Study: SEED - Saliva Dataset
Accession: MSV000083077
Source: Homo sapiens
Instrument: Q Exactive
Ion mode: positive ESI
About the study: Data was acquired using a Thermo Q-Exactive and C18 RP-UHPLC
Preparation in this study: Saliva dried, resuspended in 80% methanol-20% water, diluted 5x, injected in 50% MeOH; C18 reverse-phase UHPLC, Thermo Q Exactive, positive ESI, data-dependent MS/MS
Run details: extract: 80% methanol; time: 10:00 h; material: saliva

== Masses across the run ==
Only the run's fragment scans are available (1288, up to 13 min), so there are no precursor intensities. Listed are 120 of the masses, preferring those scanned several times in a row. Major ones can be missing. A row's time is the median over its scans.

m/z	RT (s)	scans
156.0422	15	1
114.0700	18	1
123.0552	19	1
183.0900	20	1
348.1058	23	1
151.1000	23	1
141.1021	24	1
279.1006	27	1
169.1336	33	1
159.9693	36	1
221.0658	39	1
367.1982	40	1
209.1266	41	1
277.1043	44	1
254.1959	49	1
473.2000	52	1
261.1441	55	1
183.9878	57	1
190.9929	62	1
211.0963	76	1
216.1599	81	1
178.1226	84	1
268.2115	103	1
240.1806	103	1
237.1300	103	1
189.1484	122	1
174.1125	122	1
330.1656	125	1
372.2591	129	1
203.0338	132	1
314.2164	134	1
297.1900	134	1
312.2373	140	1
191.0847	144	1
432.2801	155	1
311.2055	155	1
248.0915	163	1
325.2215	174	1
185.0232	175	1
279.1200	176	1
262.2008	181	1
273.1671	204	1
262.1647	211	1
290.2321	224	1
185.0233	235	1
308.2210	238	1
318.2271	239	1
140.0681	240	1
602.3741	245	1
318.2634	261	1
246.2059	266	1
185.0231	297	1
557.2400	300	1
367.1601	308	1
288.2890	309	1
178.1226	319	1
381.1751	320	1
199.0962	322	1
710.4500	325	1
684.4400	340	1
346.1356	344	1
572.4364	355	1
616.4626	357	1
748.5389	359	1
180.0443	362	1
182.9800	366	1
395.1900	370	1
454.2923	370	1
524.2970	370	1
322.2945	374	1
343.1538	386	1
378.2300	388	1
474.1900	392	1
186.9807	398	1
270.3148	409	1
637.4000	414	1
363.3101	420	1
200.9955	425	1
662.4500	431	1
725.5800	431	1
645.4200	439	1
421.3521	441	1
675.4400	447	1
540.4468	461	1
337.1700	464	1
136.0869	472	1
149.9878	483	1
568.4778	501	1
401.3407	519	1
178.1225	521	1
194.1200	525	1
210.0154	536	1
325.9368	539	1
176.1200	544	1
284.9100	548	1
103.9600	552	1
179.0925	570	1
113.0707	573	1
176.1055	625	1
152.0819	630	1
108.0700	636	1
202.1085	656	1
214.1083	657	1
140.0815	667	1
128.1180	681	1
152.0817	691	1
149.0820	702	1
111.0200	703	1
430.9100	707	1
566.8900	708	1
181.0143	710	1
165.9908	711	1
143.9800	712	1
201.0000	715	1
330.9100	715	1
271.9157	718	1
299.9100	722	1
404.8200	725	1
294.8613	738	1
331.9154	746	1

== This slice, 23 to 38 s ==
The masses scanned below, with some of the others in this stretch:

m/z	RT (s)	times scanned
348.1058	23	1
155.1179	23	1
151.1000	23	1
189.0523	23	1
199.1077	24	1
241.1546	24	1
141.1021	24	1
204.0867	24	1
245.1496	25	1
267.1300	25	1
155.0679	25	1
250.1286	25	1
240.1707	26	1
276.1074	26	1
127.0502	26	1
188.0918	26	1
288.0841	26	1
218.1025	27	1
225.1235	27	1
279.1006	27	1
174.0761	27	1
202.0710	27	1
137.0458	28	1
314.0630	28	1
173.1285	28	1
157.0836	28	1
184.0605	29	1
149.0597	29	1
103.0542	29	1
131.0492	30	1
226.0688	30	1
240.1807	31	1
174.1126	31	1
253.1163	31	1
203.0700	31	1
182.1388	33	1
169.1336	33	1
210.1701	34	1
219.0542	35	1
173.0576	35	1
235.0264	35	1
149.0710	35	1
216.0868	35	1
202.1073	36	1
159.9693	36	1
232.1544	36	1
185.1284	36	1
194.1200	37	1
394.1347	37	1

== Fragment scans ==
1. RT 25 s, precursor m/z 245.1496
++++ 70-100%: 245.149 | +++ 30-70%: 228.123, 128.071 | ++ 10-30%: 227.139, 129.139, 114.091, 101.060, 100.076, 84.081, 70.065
C11H21N2O4+; most likely C11H20N2O4 as [M+H]+. No structure assigned.
Peaks: 70.065 C4H8N+ (loss of C7H13NO4); 84.081 C5H10N+ (loss of C6H11NO4); 100.076 C5H10NO+ (loss of C6H11NO3); 101.060 C5H9O2+ (loss of C6H12N2O2); 114.091 C6H12NO+ (loss of C5H9NO3); 128.071 C6H10NO2+ (loss of C5H11NO2); 129.139 C7H17N2+ (loss of C4H4O4); 227.139 C11H19N2O3+ (loss of H2O); 228.123 C11H18NO4+ (loss of NH3); 245.149 precursor

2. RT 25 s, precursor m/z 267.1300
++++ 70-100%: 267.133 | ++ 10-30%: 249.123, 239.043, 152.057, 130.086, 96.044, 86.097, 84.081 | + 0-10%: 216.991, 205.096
Comes out with scan 1, and the two masses fit one molecule, C11H20N2O4, as [M+H]+ there and [M+Na]+ here. That would make the ion C11H20N2NaO4+.
Peaks: 84.081 C5H10N+ (loss of C6H10NNaO4); 86.097 C5H12N+ (loss of C6H8NNaO4); 96.044 C5H6NO+ (loss of C6H14NNaO3); 130.086 C6H12NO2+ (loss of C5H8NNaO2); 267.133 precursor

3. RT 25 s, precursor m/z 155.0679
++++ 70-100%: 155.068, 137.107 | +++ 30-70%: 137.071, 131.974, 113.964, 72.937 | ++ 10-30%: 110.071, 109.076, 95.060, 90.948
Best ion formula, uncertain: C6H12NaO3+. This ion alone may not settle the call.

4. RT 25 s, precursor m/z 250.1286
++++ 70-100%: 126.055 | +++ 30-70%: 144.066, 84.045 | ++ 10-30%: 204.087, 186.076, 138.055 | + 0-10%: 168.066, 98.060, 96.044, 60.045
Likely CCOC1OC(CO)C(O)C(O)C1NC(C)=O (C10H19NO6, [M+H]+).
Peaks: 60.045 C2H6NO+ (loss of C8H14O5); 84.045 C4H6NO+ (loss of C6H14O5); 96.044 C5H6NO+; 98.060 C5H8NO+ (loss of C5H12O5); 126.055 C6H8NO2+; 138.055 C7H8NO2+; 144.066 C6H10NO3+ (loss of C4H10O3); 168.066 C8H10NO3+; 186.076 C8H12NO4+; 204.087 C8H14NO5+ HexNAc oxonium
Ranked candidates for C10H19NO6 [M+H]+: CCOC1OC(CO)C(O)C(O)C1NC(C)=O (0.71); other (0.29)

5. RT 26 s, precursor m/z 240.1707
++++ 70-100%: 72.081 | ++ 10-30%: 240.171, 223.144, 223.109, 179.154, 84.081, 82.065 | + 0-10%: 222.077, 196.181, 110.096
Composition C12H22N3O2+; not identified further.
Peaks: 72.081 C4H10N+ (loss of C8H12N2O2); 82.065 C5H8N+ (loss of C7H14N2O2); 84.081 C5H10N+ (loss of C7H12N2O2); 110.096 C7H12N+ (loss of C5H10N2O2); 179.154 C11H19N2+ (loss of CH3NO2); 196.181 C11H22N3+ (loss of CO2); 223.144 C12H19N2O2+ (loss of NH3); 240.171 precursor

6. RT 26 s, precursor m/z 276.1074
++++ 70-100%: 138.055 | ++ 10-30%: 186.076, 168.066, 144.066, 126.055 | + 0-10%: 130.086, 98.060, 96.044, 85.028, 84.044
Composition C11H18NO7+; not identified further.
Peaks: 84.044 C4H6NO+ (loss of C7H12O6); 96.044 C5H6NO+ (loss of C6H12O6); 98.060 C5H8NO+ (loss of C6H10O6); 126.055 C6H8NO2+ (loss of C5H10O5); 130.086 C6H12NO2+ (loss of C5H6O5); 138.055 C7H8NO2+ (loss of C4H10O5); 144.066 C6H10NO3+ (loss of C5H8O4); 168.066 C8H10NO3+ (loss of C3H8O4); 186.076 C8H12NO4+ (loss of C3H6O3)

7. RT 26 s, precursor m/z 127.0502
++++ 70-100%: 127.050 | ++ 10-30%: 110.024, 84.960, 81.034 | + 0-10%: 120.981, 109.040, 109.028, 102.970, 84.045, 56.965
Composition C5H7N2O2+; not identified further.

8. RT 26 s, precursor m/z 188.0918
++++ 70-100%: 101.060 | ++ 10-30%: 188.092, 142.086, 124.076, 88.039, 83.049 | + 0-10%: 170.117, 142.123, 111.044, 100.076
C8H14NO4+; most likely C8H13NO4 as [M+H]+. No structure assigned.
Peaks: 83.049 C5H7O+ (loss of C3H7NO3); 88.039 C3H6NO2+ (loss of C5H8O2); 100.076 C5H10NO+ (loss of C3H4O3); 101.060 C5H9O2+ (loss of C3H5NO2); 111.044 C6H7O2+ (loss of C2H7NO2); 124.076 C7H10NO+ (loss of CH2O2 + H2O); 142.086 C7H12NO2+ (loss of CH2O2); 188.092 precursor

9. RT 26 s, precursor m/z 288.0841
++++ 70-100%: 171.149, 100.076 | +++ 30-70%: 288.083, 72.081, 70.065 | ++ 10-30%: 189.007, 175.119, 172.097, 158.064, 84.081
Elutes with scan 4, and together they fit one molecule, C10H19NO6, as [M+H]+ there and [M+K]+ here. From this scan alone: Fragments with one fitting formula: 84.081 C5H10N+, 72.081 C4H10N+, 70.065 C4H8N+. Often a marker: 84.081 (lysine or pipecolate immonium), 70.065 (proline immonium); isomers are possible. No formula scored well. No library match.

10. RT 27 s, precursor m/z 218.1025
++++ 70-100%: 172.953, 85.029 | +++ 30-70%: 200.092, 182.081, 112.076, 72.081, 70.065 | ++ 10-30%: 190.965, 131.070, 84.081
Best ion formula, uncertain: C9H16NO5+.
Peaks: 70.065 C4H8N+ (loss of C5H8O5); 72.081 C4H10N+ (loss of C5H6O5); 84.081 C5H10N+ (loss of C4H6O5); 85.029 C4H5O2+ (loss of C5H11NO3); 112.076 C6H10NO+ (loss of C3H6O4); 131.070 C6H11O3+ (loss of C3H5NO2); 182.081 C9H12NO3+ (loss of 2 H2O); 200.092 C9H14NO4+ (loss of H2O)

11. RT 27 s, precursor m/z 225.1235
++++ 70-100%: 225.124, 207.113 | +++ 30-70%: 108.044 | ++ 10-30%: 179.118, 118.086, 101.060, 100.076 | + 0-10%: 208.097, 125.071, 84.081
C11H17N2O3+; most likely C11H16N2O3 as [M+H]+. No structure assigned.
Peaks: 84.081 C5H10N+ (loss of C6H7NO3); 100.076 C5H10NO+ (loss of C6H7NO2); 101.060 C5H9O2+ (loss of C6H8N2O); 108.044 C6H6NO+ (loss of C5H11NO2); 118.086 C5H12NO2+ (loss of C6H5NO); 125.071 C6H9N2O+ (loss of C5H8O2); 179.118 C10H15N2O+ (loss of CH2O2); 207.113 C11H15N2O2+ (loss of H2O); 208.097 C11H14NO3+ (loss of NH3); 225.124 precursor

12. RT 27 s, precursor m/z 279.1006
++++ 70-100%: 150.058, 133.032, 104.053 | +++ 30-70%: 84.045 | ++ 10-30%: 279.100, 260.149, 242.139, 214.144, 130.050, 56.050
[M+H]+ of gamma-Glutamylmethionine (C10H18N2O5S); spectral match. CSCCC(N=C(O)CCC(N)C(=O)O)C(=O)O.
Peaks: 56.050 C3H6N+; 84.045 C4H6NO+ (loss of C6H13NO4S); 104.053 C4H10NS+ (loss of C6H9NO5); 130.050 C5H8NO3+ (loss of C5H11NO2S); 133.032 C5H9O2S+ (*C(CCSC)C(=O)O); 150.058 C5H12NO2S+ (loss of C5H7NO3); 279.100 precursor

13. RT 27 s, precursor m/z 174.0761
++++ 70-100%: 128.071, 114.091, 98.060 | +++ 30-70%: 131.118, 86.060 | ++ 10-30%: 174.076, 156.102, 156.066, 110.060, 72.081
C7H12NO4+; most likely C7H11NO4 as [M+H]+. No structure assigned.
Peaks: 72.081 C4H10N+ (loss of C3H2O4); 86.060 C4H8NO+ (loss of C3H4O3); 98.060 C5H8NO+ (loss of C2H4O3); 110.060 C6H8NO+ (loss of CH2O2 + H2O); 128.071 C6H10NO2+ (loss of CH2O2); 156.066 C7H10NO3+ (loss of H2O); 174.076 precursor
Ranked candidates for C7H11NO4 [M+H]+: CC(=O)C(=O)NCCCC(=O)O (in silico) (0.09); 2-amino-6,7-dioxoheptanoic acid, NC(CCCC(=O)C=O)C(=O)O (0.03); other (0.88)

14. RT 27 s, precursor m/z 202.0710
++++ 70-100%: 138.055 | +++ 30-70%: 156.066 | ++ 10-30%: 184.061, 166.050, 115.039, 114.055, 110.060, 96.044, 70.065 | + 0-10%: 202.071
C8H12NO5+; most likely C8H11NO5 as [M+H]+. No structure assigned.
Peaks: 70.065 C4H8N+ (loss of C4H4O5); 96.044 C5H6NO+ (loss of C3H6O4); 110.060 C6H8NO+ (loss of C2H4O4); 114.055 C5H8NO2+ (loss of C3H4O3); 115.039 C5H7O3+ (loss of C3H5NO2); 138.055 C7H8NO2+ (loss of CH2O2 + H2O); 156.066 C7H10NO3+ (loss of CH2O2); 166.050 C8H8NO3+ (loss of 2 H2O); 184.061 C8H10NO4+ (loss of H2O); 202.071 precursor

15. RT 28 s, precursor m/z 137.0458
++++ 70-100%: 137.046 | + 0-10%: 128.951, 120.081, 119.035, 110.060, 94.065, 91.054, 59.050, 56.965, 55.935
C5H5N4O+; most likely C5H4N4O as [M+H]+. No structure assigned.

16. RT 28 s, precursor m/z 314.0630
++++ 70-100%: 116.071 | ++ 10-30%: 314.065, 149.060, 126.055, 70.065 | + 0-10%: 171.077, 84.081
Composition C11H17KNO7+; not identified further. This ion alone may not settle the call.
Peaks: 70.065 C4H8N+; 84.081 C5H10N+; 116.071 C5H10NO2+ (loss of C6H7KO5); 126.055 C6H8NO2+ (loss of C5H9KO5); 149.060 C9H9O2+; 314.065 precursor

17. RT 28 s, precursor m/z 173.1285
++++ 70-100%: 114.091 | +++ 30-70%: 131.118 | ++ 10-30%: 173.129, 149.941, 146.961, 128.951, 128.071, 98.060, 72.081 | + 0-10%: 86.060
Composition C8H17N2O2+; not identified further.
Peaks: 72.081 C4H10N+ (loss of C4H7NO2); 86.060 C4H8NO+ (loss of C4H9NO); 98.060 C5H8NO+ (loss of C3H9NO); 114.091 C6H12NO+ (loss of C2H5NO); 128.071 C6H10NO2+ (loss of C2H7N); 131.118 C6H15N2O+ (loss of C2H2O); 173.129 precursor

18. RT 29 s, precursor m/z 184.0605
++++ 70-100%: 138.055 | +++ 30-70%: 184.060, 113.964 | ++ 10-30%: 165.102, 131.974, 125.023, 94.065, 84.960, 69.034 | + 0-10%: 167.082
Elutes with scan 14, and the two masses fit one molecule, C8H11NO5, as [M+H]+ there and [M+H-H2O]+ here. That would make the ion C8H10NO4+.
Peaks: 69.034 C4H5O+ (loss of C4H5NO3); 94.065 C6H8N+ (loss of C2H2O4); 125.023 C6H5O3+ (loss of C2H5NO); 138.055 C7H8NO2+ (loss of CH2O2); 184.060 precursor

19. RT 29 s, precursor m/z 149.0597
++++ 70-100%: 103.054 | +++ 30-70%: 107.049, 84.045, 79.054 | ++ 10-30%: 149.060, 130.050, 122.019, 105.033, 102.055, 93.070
C9H9O2+; most likely C9H8O2 as [M+H]+. No structure assigned.
Peaks: 79.054 C6H7+ (loss of C3H2O2); 93.070 C7H9+ (loss of C2O2); 103.054 C8H7+ (loss of CH2O2); 105.033 C7H5O+ (loss of C2H4O); 107.049 C7H7O+ (loss of C2H2O); 149.060 precursor

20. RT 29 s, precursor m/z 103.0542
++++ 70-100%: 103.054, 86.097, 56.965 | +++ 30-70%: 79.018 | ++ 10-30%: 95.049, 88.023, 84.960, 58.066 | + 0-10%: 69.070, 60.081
No formula scored well. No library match.

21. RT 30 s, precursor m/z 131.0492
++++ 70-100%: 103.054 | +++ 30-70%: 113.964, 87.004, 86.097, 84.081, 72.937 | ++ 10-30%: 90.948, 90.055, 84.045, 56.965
Losses from the precursor: CO to 103.054. Fragments with one fitting formula: 103.054 C8H7+, 84.081 C5H10N+. Often a marker: 84.081 (lysine or pipecolate immonium); isomers are possible. No formula scored well. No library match.

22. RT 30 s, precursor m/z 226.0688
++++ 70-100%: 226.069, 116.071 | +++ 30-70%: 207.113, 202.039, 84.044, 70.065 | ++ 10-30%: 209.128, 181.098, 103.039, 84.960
C8H13NNaO5+; most likely C8H13NO5 as [M+Na]+. No structure assigned. This ion alone may not settle the call.
Peaks: 70.065 C4H8N+ (loss of C4H5NaO5); 84.044 C4H6NO+ (loss of C4H7NaO4); 103.039 C4H7O3+ (loss of C4H6NNaO2); 116.071 C5H10NO2+ (loss of C3H3NaO3); 226.069 precursor

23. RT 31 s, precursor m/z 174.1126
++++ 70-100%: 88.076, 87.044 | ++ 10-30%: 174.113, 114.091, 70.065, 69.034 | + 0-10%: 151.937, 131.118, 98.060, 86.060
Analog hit: 3-hydroxybutyroyl alanine | CC(O)CC(=O)NC(C)C(=O)O | [M+H]+ | delta -1.9793 | +CH2 -O. (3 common, 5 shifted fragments) Ion C8H16NO3+, neutral C8H15NO3. Treat the relationship as a lead only.
Peaks: 69.034 C4H5O+ (loss of C4H11NO2); 86.060 C4H8NO+ (loss of C4H8O2); 87.044 C4H7O2+ (loss of C4H9NO); 88.076 C4H10NO+ (loss of C4H6O2); 98.060 C5H8NO+ (loss of C3H8O2); 114.091 C6H12NO+ (loss of C2H4O2); 174.113 precursor

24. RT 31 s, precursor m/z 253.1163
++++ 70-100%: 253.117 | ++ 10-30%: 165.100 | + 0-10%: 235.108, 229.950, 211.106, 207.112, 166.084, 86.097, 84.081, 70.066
Best ion formula, uncertain: C10H18N2NaO4+.
Peaks: 70.066 C4H8N+ (loss of C6H10NNaO4); 84.081 C5H10N+ (loss of C5H8NNaO4); 86.097 C5H12N+ (loss of C5H6NNaO4); 165.100 C7H14N2NaO+ (loss of C3H4O3); 166.084 C7H13NNaO2+ (loss of C3H5NO2); 211.106 C8H16N2NaO3+ (loss of C2H2O); 253.117 precursor

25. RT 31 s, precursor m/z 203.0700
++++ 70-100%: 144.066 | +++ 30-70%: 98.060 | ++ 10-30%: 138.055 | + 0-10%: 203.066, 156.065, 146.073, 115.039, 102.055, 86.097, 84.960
Fragments with one fitting formula: 115.039 C5H7O3+, 86.097 C5H12N+. No formula scored well. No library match.

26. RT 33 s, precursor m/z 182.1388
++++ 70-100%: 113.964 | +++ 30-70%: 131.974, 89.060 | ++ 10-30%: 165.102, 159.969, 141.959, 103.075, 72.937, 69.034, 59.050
C7H20NO4+; most likely C7H16O4 as [M+NH4]+. No structure assigned. Some main peaks are unassigned, so the spectrum may be mixed.

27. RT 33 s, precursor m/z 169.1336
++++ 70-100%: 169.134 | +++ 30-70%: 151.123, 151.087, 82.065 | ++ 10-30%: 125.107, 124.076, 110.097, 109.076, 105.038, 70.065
Composition C9H17N2O+; not identified further.
Peaks: 70.065 C4H8N+ (loss of C5H9NO); 82.065 C5H8N+ (loss of C4H9NO); 109.076 C6H9N2+ (loss of C3H8O); 110.097 C7H12N+ (loss of C2H5NO); 124.076 C7H10NO+ (loss of C2H7N); 125.107 C7H13N2+ (loss of C2H4O); 151.123 C9H15N2+ (loss of H2O); 169.134 precursor

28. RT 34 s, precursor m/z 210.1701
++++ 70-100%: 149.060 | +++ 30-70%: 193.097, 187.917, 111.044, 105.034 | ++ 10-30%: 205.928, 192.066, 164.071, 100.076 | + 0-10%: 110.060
Best ion formula, uncertain: C9H24NO4+. This spectrum alone may not be enough to confirm it. Some main peaks are unassigned, so the spectrum may be mixed.

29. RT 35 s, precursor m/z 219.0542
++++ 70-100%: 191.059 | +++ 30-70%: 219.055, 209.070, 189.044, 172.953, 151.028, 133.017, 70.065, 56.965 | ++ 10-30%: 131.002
Probably not a sample metabolite as such: calcium adduct ion, CaC7H15O5+.

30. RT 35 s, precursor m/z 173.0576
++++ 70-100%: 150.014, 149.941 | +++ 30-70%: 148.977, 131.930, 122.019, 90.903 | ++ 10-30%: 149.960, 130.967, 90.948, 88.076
No formula scored well. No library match.

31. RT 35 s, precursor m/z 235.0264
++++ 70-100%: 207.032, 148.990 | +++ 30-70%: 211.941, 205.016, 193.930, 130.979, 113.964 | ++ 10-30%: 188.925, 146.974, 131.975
Probably not a sample metabolite as such: iron adduct ion, FeC7H15O5+.

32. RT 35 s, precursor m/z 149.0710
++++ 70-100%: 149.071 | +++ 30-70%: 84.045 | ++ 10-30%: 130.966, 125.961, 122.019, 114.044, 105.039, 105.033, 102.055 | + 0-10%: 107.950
Best ion formula, uncertain: C8H9N2O+.

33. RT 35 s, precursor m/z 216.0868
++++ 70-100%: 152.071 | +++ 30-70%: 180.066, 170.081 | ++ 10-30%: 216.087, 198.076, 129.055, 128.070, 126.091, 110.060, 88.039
C9H14NO5+; most likely C9H13NO5 as [M+H]+. No structure assigned.
Peaks: 88.039 C3H6NO2+ (loss of C6H8O3); 110.060 C6H8NO+ (loss of C3H6O4); 126.091 C7H12NO+ (loss of C2H2O4); 128.070 C6H10NO2+ (loss of C3H4O3); 129.055 C6H9O3+ (loss of C3H5NO2); 152.071 C8H10NO2+ (loss of CH2O2 + H2O); 170.081 C8H12NO3+ (loss of CH2O2); 180.066 C9H10NO3+ (loss of 2 H2O); 198.076 C9H12NO4+ (loss of H2O); 216.087 precursor

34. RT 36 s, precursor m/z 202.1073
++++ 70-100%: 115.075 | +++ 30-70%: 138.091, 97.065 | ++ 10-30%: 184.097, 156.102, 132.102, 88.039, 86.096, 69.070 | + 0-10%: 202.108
Composition C9H16NO4+; not identified further.
Peaks: 69.070 C5H9+ (loss of C4H7NO4); 86.096 C5H12N+ (loss of C4H4O4); 88.039 C3H6NO2+ (loss of C6H10O2); 97.065 C6H9O+ (loss of C3H7NO3); 115.075 C6H11O2+ (loss of C3H5NO2); 132.102 C6H14NO2+ (loss of C3H2O2); 138.091 C8H12NO+ (loss of CH2O2 + H2O); 156.102 C8H14NO2+ (loss of CH2O2); 184.097 C9H14NO3+ (loss of H2O); 202.108 precursor

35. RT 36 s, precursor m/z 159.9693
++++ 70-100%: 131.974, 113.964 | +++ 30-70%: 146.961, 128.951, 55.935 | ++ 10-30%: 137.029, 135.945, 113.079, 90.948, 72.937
Reads as inorganic or metal-containing ion.

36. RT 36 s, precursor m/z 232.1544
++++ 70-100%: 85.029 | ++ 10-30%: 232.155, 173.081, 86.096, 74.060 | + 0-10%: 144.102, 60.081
Lipid: CAR 4:0 (C11H21NO4, [M+H]+).
Peaks: 60.081 C3H10N+ (loss of C8H12O4); 74.060 C3H8NO+ (loss of C8H14O3); 85.029 C4H5O2+ (loss of C7H17NO2); 86.096 C5H12N+ (loss of C6H10O4); 144.102 C7H14NO2+ (loss of C4H8O2); 173.081 C8H13O4+ (loss of C3H9N); 232.155 precursor

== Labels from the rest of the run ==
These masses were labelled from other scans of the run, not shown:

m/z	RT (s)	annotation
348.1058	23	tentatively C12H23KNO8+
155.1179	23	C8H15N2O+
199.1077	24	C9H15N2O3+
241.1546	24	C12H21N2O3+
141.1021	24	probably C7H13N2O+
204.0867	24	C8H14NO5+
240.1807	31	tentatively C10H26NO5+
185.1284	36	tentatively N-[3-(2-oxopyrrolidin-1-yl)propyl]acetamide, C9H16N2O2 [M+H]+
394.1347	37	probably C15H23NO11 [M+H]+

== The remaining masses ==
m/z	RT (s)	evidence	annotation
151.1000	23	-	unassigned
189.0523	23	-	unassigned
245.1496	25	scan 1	probably C11H20N2O4 [M+H]+
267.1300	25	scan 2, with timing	probably [M+Na]+ of the molecule that gives 245.1496 (C11H20N2O4)
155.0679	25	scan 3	tentatively C6H12NaO3+
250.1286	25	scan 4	likely CCOC1OC(CO)C(O)C(O)C1NC(C)=O, C10H19NO6 [M+H]+
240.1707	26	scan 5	C12H22N3O2+
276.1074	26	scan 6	C11H18NO7+
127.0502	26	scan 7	probably C5H7N2O2+
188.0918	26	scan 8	probably C8H13NO4 [M+H]+
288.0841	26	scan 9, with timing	probably [M+K]+ of the molecule that gives 250.1286 (likely CCOC1OC(CO)C(O)C(O)C1NC(C)=O)
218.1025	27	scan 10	tentatively C9H16NO5+
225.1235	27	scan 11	probably C11H16N2O3 [M+H]+
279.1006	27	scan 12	putatively gamma-Glutamylmethionine, C10H18N2O5S [M+H]+
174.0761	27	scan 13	probably C7H11NO4 [M+H]+
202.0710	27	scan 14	probably C8H11NO5 [M+H]+
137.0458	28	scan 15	probably C5H4N4O [M+H]+
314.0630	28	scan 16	probably C11H17KNO7+
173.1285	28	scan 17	C8H17N2O2+
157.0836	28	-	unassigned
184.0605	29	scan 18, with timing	probably [M+H-H2O]+ of the molecule that gives 202.0710 (C8H11NO5)
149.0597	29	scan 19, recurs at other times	probably C9H8O2 [M+H]+ (perhaps background, or a peak's tail)
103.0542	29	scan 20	unassigned
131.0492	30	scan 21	unassigned
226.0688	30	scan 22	probably C8H13NO5 [M+Na]+
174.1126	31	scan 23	probably C8H15NO3 [M+H]+
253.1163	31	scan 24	tentatively C10H18N2NaO4+
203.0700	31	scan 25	unassigned
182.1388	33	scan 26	probably C7H16O4 [M+NH4]+ (the spectrum may be mixed)
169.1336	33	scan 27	C9H17N2O+
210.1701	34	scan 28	tentatively C9H24NO4+ (the spectrum may be mixed)
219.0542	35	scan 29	probably a calcium adduct ion
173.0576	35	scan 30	unassigned
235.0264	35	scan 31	probably an iron adduct ion
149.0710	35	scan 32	tentatively C8H9N2O+
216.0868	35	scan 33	probably C9H13NO5 [M+H]+
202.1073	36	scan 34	C9H16NO4+
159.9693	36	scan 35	probably an inorganic or metal-containing ion
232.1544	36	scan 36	CAR 4:0, C11H21NO4 [M+H]+
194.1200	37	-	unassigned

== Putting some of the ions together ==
- At 25 s, 2 masses probably come from one molecule, C11H20N2O4: 245.1496 [M+H]+ and 267.1300 [M+Na]+.
- At 25 s, 2 masses probably come from one molecule, likely CCOC1OC(CO)C(O)C(O)C1NC(C)=O (C10H19NO6): 250.1286 [M+H]+ and 288.0841 [M+K]+.
- At 27 s, 2 masses probably come from one molecule, C8H11NO5: 202.0710 [M+H]+ and 184.0605 [M+H-H2O]+.